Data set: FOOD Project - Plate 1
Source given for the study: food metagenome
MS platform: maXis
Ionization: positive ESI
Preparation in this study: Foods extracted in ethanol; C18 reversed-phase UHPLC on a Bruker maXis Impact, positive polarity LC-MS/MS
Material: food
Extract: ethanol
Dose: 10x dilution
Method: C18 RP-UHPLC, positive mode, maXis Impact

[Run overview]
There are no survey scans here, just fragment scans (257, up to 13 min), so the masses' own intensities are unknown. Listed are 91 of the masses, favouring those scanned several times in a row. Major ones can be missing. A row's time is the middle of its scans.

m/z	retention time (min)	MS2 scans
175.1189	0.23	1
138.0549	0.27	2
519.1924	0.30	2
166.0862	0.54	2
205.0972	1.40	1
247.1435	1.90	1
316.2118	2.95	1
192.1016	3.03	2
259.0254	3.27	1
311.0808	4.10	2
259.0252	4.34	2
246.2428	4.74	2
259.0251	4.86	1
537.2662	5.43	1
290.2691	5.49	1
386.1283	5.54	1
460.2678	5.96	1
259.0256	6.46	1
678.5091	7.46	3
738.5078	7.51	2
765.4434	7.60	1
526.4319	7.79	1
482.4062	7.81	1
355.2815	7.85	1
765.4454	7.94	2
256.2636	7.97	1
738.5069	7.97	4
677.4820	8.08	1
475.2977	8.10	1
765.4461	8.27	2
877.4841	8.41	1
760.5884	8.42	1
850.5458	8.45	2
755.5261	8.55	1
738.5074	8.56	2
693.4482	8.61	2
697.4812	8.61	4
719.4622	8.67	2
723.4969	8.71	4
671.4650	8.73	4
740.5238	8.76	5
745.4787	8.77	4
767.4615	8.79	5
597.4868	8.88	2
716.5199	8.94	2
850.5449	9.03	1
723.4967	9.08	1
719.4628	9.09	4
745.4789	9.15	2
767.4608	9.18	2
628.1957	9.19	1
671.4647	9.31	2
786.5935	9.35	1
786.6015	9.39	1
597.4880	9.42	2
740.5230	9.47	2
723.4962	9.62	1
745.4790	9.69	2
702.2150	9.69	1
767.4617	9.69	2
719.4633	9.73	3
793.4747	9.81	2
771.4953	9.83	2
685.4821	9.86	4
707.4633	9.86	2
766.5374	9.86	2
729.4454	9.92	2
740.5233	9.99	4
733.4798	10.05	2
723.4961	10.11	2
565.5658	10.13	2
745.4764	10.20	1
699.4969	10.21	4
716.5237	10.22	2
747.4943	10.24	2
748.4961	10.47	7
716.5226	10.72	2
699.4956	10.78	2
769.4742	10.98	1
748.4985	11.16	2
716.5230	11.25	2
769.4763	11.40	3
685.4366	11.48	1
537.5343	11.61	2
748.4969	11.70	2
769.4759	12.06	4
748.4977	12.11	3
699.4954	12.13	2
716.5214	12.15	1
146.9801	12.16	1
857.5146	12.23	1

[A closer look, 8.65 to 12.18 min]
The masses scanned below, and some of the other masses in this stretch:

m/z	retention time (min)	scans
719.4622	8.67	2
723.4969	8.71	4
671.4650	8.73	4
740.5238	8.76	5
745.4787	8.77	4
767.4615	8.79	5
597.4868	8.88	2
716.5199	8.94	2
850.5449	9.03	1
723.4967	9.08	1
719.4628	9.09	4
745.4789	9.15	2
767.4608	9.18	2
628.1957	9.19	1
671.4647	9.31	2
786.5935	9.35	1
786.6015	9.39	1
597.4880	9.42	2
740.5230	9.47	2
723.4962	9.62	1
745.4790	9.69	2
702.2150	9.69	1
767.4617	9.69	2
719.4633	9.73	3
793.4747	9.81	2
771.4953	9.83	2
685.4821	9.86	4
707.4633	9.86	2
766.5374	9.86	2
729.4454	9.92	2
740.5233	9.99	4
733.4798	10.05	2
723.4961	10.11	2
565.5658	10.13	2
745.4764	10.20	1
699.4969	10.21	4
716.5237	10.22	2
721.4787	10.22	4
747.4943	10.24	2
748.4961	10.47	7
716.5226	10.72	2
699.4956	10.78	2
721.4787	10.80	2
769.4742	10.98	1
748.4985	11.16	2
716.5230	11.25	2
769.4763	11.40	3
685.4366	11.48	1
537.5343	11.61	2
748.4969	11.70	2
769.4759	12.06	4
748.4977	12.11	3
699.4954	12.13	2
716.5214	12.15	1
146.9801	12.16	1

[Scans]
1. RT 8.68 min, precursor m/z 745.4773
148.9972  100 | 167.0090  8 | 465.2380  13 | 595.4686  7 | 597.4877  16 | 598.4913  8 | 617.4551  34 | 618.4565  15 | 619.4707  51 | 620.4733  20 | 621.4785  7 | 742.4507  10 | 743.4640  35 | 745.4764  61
Likely formula C41H71O8P ([M+Na]+, ion C41H71NaO8P+).
Annotated peaks:
  148.9972 C2H7NaO4P+
  167.0090 C2H9NaO5P+
  745.4764 C41H71NaO8P+ (precursor)

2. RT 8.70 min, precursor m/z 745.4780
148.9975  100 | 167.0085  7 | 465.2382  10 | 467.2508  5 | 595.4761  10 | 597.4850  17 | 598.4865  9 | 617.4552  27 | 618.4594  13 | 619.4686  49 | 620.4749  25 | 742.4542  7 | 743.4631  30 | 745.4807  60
Likely formula C41H71O8P ([M+Na]+, ion C41H71NaO8P+). Class: Glycerophospholipids.
Annotated peaks:
  148.9975 C2H7NaO4P+
  167.0085 C2H9NaO5P+
  595.4761 C39H63O4+
  745.4807 C41H71NaO8P+ (precursor)

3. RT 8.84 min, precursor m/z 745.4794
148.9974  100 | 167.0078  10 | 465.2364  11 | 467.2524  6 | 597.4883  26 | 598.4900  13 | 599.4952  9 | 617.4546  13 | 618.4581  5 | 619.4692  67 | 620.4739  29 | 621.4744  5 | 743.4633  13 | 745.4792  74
Likely formula C41H71O8P ([M+Na]+, ion C41H71NaO8P+). Class: Glycerophospholipids.
Annotated peaks:
  148.9974 C2H7NaO4P+
  167.0078 C2H9NaO5P+
  465.2364 C23H39NaO6P+
  467.2524 C23H41NaO6P+
  745.4792 C41H71NaO8P+ (precursor)

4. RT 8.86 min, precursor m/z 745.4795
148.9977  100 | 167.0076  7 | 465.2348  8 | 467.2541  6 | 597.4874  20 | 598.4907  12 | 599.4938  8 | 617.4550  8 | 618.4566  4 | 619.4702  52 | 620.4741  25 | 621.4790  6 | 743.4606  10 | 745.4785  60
Likely formula C41H71O8P ([M+Na]+, ion C41H71NaO8P+).
Annotated peaks:
  148.9977 C2H7NaO4P+
  167.0076 C2H9NaO5P+
  745.4785 C41H71NaO8P+ (precursor)

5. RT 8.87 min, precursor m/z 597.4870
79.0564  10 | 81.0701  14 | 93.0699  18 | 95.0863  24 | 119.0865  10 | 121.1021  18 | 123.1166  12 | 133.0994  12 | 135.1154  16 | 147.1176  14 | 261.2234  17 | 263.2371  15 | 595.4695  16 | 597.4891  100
Ion formula C39H65O4+; adduct and structure open.
Annotated peaks:
  81.0701 C6H9+
  93.0699 C7H9+
  95.0863 C7H11+
  119.0865 C9H11+
  123.1166 C9H15+
  147.1176 C11H15+
  263.2371 C18H31O+
  597.4891 C39H65O4+ (precursor)

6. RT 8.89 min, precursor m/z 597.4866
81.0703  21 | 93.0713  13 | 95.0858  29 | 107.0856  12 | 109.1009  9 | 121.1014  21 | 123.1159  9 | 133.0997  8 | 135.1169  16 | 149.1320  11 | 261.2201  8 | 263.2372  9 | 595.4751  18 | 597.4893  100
Best ion formula, uncertain: C39H65O4+.
Annotated peaks:
  81.0703 C6H9+
  95.0858 C7H11+
  107.0856 C8H11+
  109.1009 C8H13+
  123.1159 C9H15+
  135.1169 C10H15+
  149.1320 C11H17+
  261.2201 C18H29O+
  263.2372 C18H31O+
  597.4893 C39H65O4+ (precursor)

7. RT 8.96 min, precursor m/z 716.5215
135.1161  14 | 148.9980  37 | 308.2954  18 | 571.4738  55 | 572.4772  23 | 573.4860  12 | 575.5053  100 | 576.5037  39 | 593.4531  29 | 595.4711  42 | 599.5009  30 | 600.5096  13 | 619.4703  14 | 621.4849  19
Fragments are those of a phosphatidylethanolamine. Mass fits PE 34:2, C39H74NO8P, as [M+H]+.
Annotated peaks:
  135.1161 C10H15+
  308.2954 C20H38NO+
  571.4738 C37H63O4+
  573.4860 C37H65O4+
  575.5053 C37H67O4+ (C2H8NO4P lost)
  593.4531 C32H66O7P+ (C7H9NO lost)
  595.4711 C32H68O7P+ (C7H7NO lost)
  600.5096 C35H71NO4P+ (C4H4O4 lost)
  619.4703 C34H68O7P+ (C5H7NO lost)
  621.4849 C34H70O7P+ (C5H5NO lost)

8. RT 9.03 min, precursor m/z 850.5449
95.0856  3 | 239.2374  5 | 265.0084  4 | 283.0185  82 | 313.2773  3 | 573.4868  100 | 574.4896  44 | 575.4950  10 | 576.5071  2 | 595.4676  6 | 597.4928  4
Best ion formula, uncertain: C43H81NO13P+.
Annotated peaks:
  239.2374 C16H31O+
  573.4868 C37H65O4+
  595.4676 C32H68O7P+

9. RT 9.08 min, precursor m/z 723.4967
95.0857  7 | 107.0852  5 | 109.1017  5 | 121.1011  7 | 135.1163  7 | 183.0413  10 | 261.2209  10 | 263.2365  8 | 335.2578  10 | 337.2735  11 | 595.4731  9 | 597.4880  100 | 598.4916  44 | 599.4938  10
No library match. Tentative formulas, best first: C41H72O8P+, score 0.37. By mass alone: 135.1163 C10H15+, 109.1017 C8H13+, 107.0852 C8H11+, 95.0857 C7H11+.

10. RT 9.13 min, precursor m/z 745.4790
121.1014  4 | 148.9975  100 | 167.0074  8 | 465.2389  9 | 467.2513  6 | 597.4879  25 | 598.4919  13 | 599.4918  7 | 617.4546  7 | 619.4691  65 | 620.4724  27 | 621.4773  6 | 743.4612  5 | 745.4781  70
Likely formula C41H71O8P ([M+Na]+, ion C41H71NaO8P+). Class: Glycerophospholipids.
Annotated peaks:
  148.9975 C2H7NaO4P+
  167.0074 C2H9NaO5P+
  467.2513 C23H41NaO6P+
  745.4781 C41H71NaO8P+ (precursor)

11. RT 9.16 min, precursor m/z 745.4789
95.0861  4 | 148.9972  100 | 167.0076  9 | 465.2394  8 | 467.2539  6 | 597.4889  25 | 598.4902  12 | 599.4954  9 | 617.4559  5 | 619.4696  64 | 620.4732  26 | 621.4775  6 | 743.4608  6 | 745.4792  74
Likely formula C41H71O8P ([M+Na]+, ion C41H71NaO8P+).
Annotated peaks:
  148.9972 C2H7NaO4P+
  167.0076 C2H9NaO5P+
  745.4792 C41H71NaO8P+ (precursor)

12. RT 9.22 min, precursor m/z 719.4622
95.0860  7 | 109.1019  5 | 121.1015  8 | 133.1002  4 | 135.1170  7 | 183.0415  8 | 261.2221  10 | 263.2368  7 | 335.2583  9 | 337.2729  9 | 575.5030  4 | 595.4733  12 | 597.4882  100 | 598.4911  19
Best ion formula, uncertain: C39H69NaO8P+.
Annotated peaks:
  95.0860 C7H11+
  109.1019 C8H13+
  135.1170 C10H15+
  261.2221 C18H29O+
  263.2368 C18H31O+
  595.4733 C37H64NaO4+ (C2H5O4P lost)
  597.4882 C37H66NaO4+ (C2H3O4P lost)

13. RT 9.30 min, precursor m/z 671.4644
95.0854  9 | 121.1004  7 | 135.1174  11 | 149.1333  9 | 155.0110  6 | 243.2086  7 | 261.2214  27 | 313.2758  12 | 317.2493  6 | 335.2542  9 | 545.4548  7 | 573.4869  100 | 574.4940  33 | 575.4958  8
Likely formula C37H67O8P ([M+H]+, ion C37H68O8P+).
Annotated peaks:
  95.0854 C7H11+
  135.1174 C10H15+
  149.1333 C11H17+
  155.0110 C3H8O5P+
  261.2214 C18H29O+
  313.2758 C19H37O3+
  317.2493 C21H33O2+
  545.4548 C35H61O4+ (C2H7O4P lost)
  573.4869 C37H65O4+ (H3PO4 lost)
  574.4940 C37H66O4+•

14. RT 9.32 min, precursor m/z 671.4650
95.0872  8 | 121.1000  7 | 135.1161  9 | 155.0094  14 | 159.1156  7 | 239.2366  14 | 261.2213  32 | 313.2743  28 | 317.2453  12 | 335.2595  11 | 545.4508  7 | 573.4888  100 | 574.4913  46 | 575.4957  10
Likely formula C37H67O8P ([M+H]+, ion C37H68O8P+). Class: Glycerophospholipids.
Annotated peaks:
  135.1161 C10H15+
  239.2366 C16H31O+
  261.2213 C18H29O+
  313.2743 C19H37O3+
  335.2595 C21H35O3+
  573.4888 C37H65O4+ (H3PO4 lost)

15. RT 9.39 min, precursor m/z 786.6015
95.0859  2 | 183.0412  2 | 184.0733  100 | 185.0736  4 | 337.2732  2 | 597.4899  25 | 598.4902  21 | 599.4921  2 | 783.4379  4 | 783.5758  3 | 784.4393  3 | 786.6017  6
[M+H]+ of PC 36:2, C44H84NO8P (rule-based lipid annotation).
Annotated peaks:
  184.0733 C5H15NO4P+
  786.6017 C44H85NO8P+ (precursor)

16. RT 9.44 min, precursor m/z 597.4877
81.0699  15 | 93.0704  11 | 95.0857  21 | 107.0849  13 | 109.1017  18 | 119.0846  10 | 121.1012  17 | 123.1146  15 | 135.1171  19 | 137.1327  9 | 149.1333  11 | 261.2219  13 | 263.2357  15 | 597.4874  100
Level 3: related to DG 36:6, with -O (-15.9949 Da). Likely C39H64O4, observed as [M+H]+. Reads as one oxygen fewer (a deoxy form). Treat the relationship as a lead only.
Annotated peaks:
  81.0699 C6H9+
  93.0704 C7H9+
  95.0857 C7H11+
  107.0849 C8H11+
  109.1017 C8H13+
  135.1171 C10H15+
  137.1327 C10H17+
  149.1333 C11H17+
  261.2219 C18H29O+
  597.4874 C39H65O4+ (precursor)

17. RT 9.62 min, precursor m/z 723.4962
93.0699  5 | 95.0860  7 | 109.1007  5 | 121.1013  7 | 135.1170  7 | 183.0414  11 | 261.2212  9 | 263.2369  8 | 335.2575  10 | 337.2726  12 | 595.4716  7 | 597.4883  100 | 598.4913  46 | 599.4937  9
Likely formula C41H71O8P ([M+H]+, ion C41H72O8P+).
Annotated peaks:
  93.0699 C7H9+
  95.0860 C7H11+
  109.1007 C8H13+
  135.1170 C10H15+
  183.0414 C5H12O5P+
  261.2212 C18H29O+
  263.2369 C18H31O+
  335.2575 C21H35O3+
  337.2726 C21H37O3+

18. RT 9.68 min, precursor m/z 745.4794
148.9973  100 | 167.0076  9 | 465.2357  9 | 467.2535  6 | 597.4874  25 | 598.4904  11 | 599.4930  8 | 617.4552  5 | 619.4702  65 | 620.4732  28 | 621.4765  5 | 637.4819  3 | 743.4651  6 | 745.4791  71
Appears at about the same time as scan 17, and together they fit one molecule, C41H71O8P, as [M+H]+ there and [M+Na]+ here. That would make the ion C41H71NaO8P+.
Annotated peaks:
  148.9973 C2H7NaO4P+
  167.0076 C2H9NaO5P+
  465.2357 C23H39NaO6P+
  745.4791 C41H71NaO8P+ (precursor)

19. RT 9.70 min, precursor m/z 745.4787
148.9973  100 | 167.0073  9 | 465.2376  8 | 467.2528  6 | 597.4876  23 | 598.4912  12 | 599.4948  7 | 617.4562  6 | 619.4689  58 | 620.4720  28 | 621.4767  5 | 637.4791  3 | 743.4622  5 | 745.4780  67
Comes out with scan 17, and together they fit one molecule, C41H71O8P, as [M+H]+ there and [M+Na]+ here. The ion is then C41H71NaO8P+.
Annotated peaks:
  148.9973 C2H7NaO4P+
  167.0073 C2H9NaO5P+
  467.2528 C23H41NaO6P+
  745.4780 C41H71NaO8P+ (precursor)

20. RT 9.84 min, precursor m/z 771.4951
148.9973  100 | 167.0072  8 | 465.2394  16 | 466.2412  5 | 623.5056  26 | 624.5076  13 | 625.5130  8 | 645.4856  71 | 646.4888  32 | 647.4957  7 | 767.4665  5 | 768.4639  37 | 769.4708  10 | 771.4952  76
Best ion formula, uncertain: C43H73NaO8P+. This ion alone may not settle the call.
Annotated peaks:
  148.9973 C2H7NaO4P+
  167.0072 C2H9NaO5P+
  771.4952 C43H73NaO8P+ (precursor)

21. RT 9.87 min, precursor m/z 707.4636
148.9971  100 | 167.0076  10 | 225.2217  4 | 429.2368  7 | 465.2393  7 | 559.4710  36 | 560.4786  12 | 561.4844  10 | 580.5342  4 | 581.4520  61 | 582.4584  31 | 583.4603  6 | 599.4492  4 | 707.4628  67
Likely formula C38H69O8P ([M+Na]+, ion C38H69NaO8P+).
Annotated peaks:
  148.9971 C2H7NaO4P+
  167.0076 C2H9NaO5P+
  225.2217 C15H29O+
  429.2368 C20H39NaO6P+
  465.2393 C23H39NaO6P+
  561.4844 C34H66NaO4+ (C4H3O4P lost)
  707.4628 C38H69NaO8P+ (precursor)
Ranked candidates for C38H69O8P [M+Na]+:
  CCC=CCC=CCC=CCCCCCCCC(=O)OC(COC(=O)CCCCCCCCCCCCCC)COP(=O)(O)OCC, p=48%
  CCC=CCC=CCC=CCCCCCCCC(=O)OCC(COP(=O)(O)OCC)OC(=O)CCCCCCCCCCCCCC (in silico), p=3%
  none of these, p=49%

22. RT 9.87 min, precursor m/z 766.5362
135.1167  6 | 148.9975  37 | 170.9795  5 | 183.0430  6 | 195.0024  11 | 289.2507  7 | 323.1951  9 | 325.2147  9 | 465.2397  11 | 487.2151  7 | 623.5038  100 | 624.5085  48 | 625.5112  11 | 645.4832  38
Best ion formula, uncertain: C43H77NO8P+.
Annotated peaks:
  135.1167 C10H15+
  183.0430 C5H12O5P+
  465.2397 C25H38O6P+
  645.4832 C36H70O7P+ (C7H7NO lost)

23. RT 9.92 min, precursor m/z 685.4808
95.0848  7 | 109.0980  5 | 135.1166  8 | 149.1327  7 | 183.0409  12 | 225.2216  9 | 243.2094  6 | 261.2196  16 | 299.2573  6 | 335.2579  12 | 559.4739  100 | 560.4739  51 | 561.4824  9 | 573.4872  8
Elutes with scan 21, and the two masses fit one molecule, C38H69O8P, as [M+Na]+ there and [M+H]+ here. [M+H]+ of C38H69O8P; a weak lead is CCC=CCC=CCC=CCCCCCCCC(=O)OC(COC(=O)CCCCCCCCCCCCCC)COP(=O)(O)OCC or something close to it.
Annotated peaks:
  95.0848 C7H11+
  135.1166 C10H15+
  149.1327 C11H17+
  183.0409 C5H12O5P+
  225.2216 C15H29O+
  299.2573 C18H35O3+
  335.2579 C21H35O3+
  559.4739 C36H63O4+ (C2H7O4P lost)
  573.4872 C37H65O4+ (CH5O4P lost)

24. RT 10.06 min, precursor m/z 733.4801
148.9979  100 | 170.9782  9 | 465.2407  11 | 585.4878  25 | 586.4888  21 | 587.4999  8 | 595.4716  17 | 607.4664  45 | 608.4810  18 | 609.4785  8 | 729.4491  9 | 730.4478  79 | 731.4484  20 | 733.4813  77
Likely formula C40H71O8P ([M+Na]+, ion C40H71NaO8P+). Class: Glycerophospholipids.
Annotated peaks:
  148.9979 C2H7NaO4P+
  733.4813 C40H71NaO8P+ (precursor)

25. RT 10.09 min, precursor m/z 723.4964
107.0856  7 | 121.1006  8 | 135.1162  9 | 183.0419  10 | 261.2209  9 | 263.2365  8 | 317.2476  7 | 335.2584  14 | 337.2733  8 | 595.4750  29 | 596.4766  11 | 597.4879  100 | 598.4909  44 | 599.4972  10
Likely formula C41H71O8P ([M+H]+, ion C41H72O8P+).
Annotated peaks:
  107.0856 C8H11+
  135.1162 C10H15+
  183.0419 C5H12O5P+
  261.2209 C18H29O+
  263.2365 C18H31O+
  317.2476 C21H33O2+
  335.2584 C21H35O3+
  337.2733 C21H37O3+
  595.4750 C39H63O4+

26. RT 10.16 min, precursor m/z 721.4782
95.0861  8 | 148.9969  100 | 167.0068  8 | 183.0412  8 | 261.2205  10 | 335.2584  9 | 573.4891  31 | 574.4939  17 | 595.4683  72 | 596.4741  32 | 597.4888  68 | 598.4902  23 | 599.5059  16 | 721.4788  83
Likely formula C39H71O8P ([M+Na]+, ion C39H71NaO8P+).
Annotated peaks:
  95.0861 C7H11+
  148.9969 C2H7NaO4P+
  597.4888 C37H66NaO4+ (C2H5O4P lost)
  721.4788 C39H71NaO8P+ (precursor)

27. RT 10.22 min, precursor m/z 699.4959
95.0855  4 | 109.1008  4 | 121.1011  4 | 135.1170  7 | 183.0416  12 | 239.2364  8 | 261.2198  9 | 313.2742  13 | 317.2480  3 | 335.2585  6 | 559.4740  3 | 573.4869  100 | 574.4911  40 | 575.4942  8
Likely formula C39H71O8P ([M+H]+, ion C39H72O8P+). Class: Glycerophospholipids.
Annotated peaks:
  95.0855 C7H11+
  109.1008 C8H13+
  135.1170 C10H15+
  183.0416 C5H12O5P+
  239.2364 C16H31O+
  313.2742 C19H37O3+
  335.2585 C21H35O3+
  573.4869 C37H65O4+ (C2H7O4P lost)

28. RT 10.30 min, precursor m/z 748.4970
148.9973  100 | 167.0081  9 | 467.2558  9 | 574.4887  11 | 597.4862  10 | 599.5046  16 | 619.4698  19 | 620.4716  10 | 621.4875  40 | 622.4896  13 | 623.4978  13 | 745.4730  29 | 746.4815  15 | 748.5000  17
Likely CCCCCC=CCC=CCCCCCCCC(=O)OCC(COP(=O)(O)OCC)OC(=O)CCCCCCCC=CCC=CCCCCC or a close isomer (C41H73O8P, [M+Na]+). What was isolated is the M+1 isotope of that ion.

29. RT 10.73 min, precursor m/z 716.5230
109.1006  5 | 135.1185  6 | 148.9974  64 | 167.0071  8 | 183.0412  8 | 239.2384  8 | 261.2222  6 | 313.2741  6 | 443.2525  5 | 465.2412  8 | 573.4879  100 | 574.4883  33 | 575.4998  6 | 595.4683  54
Best ion formula, uncertain: C39H75NO8P+.
Annotated peaks:
  109.1006 C8H13+
  183.0412 C5H12O5P+
  239.2384 C16H31O+
  261.2222 C18H29O+
  313.2741 C19H37O3+
  573.4879 C37H65O4+
  595.4683 C32H68O7P+ (C7H7NO lost)

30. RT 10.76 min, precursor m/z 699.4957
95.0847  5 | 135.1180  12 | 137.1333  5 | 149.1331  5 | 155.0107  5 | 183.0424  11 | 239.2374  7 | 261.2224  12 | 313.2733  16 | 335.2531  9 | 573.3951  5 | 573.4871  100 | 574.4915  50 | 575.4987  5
Likely formula C39H71O8P ([M+H]+, ion C39H72O8P+). Class: Glycerophospholipids.
Annotated peaks:
  95.0847 C7H11+
  135.1180 C10H15+
  137.1333 C10H17+
  149.1331 C11H17+
  155.0107 C3H8O5P+
  183.0424 C5H12O5P+
  239.2374 C16H31O+
  261.2224 C18H29O+
  313.2733 C19H37O3+
  573.3951 C31H58O7P+ (C8H14O lost)
  573.4871 C37H65O4+ (C2H7O4P lost)

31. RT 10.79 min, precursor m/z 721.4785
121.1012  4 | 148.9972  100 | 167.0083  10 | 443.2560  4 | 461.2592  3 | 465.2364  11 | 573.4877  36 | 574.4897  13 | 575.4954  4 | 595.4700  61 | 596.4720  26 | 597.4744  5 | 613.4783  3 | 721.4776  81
Likely formula C39H71O8P ([M+Na]+, ion C39H71NaO8P+).
Annotated peaks:
  148.9972 C2H7NaO4P+
  167.0083 C2H9NaO5P+
  465.2364 C23H39NaO6P+
  721.4776 C39H71NaO8P+ (precursor)

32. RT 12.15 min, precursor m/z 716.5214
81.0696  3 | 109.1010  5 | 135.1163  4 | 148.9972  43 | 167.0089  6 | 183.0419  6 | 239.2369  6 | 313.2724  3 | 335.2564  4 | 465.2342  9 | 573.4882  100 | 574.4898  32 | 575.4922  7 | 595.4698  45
Best ion formula, uncertain: C39H75NO8P+.
Annotated peaks:
  109.1010 C8H13+
  135.1163 C10H15+
  183.0419 C5H12O5P+
  239.2369 C16H31O+
  335.2564 C21H35O3+
  573.4882 C37H65O4+
  595.4698 C32H68O7P+ (C7H7NO lost)

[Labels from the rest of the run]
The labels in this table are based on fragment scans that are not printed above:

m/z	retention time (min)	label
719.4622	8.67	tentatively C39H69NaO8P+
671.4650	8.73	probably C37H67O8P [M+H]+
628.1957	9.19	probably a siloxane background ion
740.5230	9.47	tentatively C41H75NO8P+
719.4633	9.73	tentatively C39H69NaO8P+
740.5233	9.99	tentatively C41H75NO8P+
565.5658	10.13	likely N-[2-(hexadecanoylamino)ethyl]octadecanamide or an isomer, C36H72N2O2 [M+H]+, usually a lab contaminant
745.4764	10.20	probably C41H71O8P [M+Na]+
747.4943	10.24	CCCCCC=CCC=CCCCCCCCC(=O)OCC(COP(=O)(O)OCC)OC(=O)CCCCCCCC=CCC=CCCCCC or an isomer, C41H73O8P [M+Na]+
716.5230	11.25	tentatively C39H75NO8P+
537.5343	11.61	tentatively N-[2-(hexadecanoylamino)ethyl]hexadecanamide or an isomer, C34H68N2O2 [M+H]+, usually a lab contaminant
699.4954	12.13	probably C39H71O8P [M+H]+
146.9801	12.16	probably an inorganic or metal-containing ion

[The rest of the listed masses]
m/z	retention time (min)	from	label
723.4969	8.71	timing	probably [M+H]+ of the molecule that gives 745.4787 (C41H71O8P)
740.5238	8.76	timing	probably [M+NH4]+ of the molecule that gives 745.4787 (C41H71O8P)
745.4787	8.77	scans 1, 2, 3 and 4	probably C41H71O8P [M+Na]+
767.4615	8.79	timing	probably [M+2Na-H]+ of the molecule that gives 745.4787 (C41H71O8P)
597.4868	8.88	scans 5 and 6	C39H65O4+
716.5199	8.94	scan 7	PE 34:2, C39H74NO8P [M+H]+
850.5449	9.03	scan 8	tentatively C43H81NO13P+
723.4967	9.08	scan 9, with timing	probably [M+H]+ of the molecule that gives 745.4789 (C41H71O8P)
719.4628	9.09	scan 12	tentatively C39H69NaO8P+
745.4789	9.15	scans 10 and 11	probably C41H71O8P [M+Na]+
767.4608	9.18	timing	probably [M+2Na-H]+ of the molecule that gives 745.4789 (C41H71O8P)
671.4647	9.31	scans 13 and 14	probably C37H67O8P [M+H]+
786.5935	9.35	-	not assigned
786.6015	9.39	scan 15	PC 36:2, C44H84NO8P [M+H]+
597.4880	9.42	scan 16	probably C39H64O4 [M+H]+
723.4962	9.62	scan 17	probably C41H71O8P [M+H]+
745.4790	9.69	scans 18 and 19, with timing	probably [M+Na]+ of the molecule that gives 723.4962 (C41H71O8P)
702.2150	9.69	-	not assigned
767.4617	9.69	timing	probably [M+2Na-H]+ of the molecule that gives 723.4962 (C41H71O8P)
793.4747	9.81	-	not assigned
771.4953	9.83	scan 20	tentatively C43H73NaO8P+
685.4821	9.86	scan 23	tentatively CCC=CCC=CCC=CCCCCCCCC(=O)OC(COC(=O)CCCCCCCCCCCCCC)COP(=O)(O)OCC or an isomer, C38H69O8P [M+H]+
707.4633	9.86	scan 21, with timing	probably [M+Na]+ of the molecule that gives 685.4821 (C38H69O8P)
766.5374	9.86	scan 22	tentatively C43H77NO8P+
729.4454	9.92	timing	probably [M+2Na-H]+ of the molecule that gives 685.4821 (C38H69O8P)
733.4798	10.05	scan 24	probably C40H71O8P [M+Na]+
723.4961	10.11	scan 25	probably C41H71O8P [M+H]+
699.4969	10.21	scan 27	probably C39H71O8P [M+H]+
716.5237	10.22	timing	probably [M+NH4]+ of the molecule that gives 699.4969 (C39H71O8P)
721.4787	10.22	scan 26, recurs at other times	probably C39H71O8P [M+Na]+ (perhaps background, or a peak's tail)
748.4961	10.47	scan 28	perhaps an isotope peak of C41H73NaO8P+
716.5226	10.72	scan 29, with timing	probably [M+NH4]+ of the molecule that gives 699.4956 (C39H71O8P)
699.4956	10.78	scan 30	probably C39H71O8P [M+H]+
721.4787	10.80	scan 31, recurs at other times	probably C39H71O8P [M+Na]+ (perhaps background, or a peak's tail)
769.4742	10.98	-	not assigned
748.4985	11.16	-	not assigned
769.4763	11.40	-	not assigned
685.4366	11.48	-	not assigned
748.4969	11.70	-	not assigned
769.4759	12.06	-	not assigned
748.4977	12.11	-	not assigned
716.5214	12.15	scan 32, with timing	probably [M+NH4]+ of the molecule that gives 699.4954 (C39H71O8P)

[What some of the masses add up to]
- At 8.77 min, 4 masses probably come from one molecule, C41H71O8P: 745.4787 [M+Na]+, 723.4969 [M+H]+, 740.5238 [M+NH4]+ and 767.4615 [M+2Na-H]+.
- At 9.15 min, 3 masses probably come from one molecule, C41H71O8P: 745.4789 [M+Na]+, 723.4967 [M+H]+ and 767.4608 [M+2Na-H]+.
- At 9.62 min, 3 masses probably come from one molecule, C41H71O8P: 723.4962 [M+H]+, 745.4790 [M+Na]+ and 767.4617 [M+2Na-H]+.
- At 9.86 min, 3 masses probably come from one molecule, tentatively CCC=CCC=CCC=CCCCCCCCC(=O)OC(COC(=O)CCCCCCCCCCCCCC)COP(=O)(O)OCC or an isomer (C38H69O8P): 685.4821 [M+H]+, 707.4633 [M+Na]+ and 729.4454 [M+2Na-H]+.
- At 10.21 min, 2 masses probably come from one molecule, C39H71O8P: 699.4969 [M+H]+ and 716.5237 [M+NH4]+.
- At 10.78 min, 2 masses probably come from one molecule, C39H71O8P: 699.4956 [M+H]+ and 716.5226 [M+NH4]+.
- At 12.13 min, 2 masses probably come from one molecule, C39H71O8P: 699.4954 [M+H]+ and 716.5214 [M+NH4]+.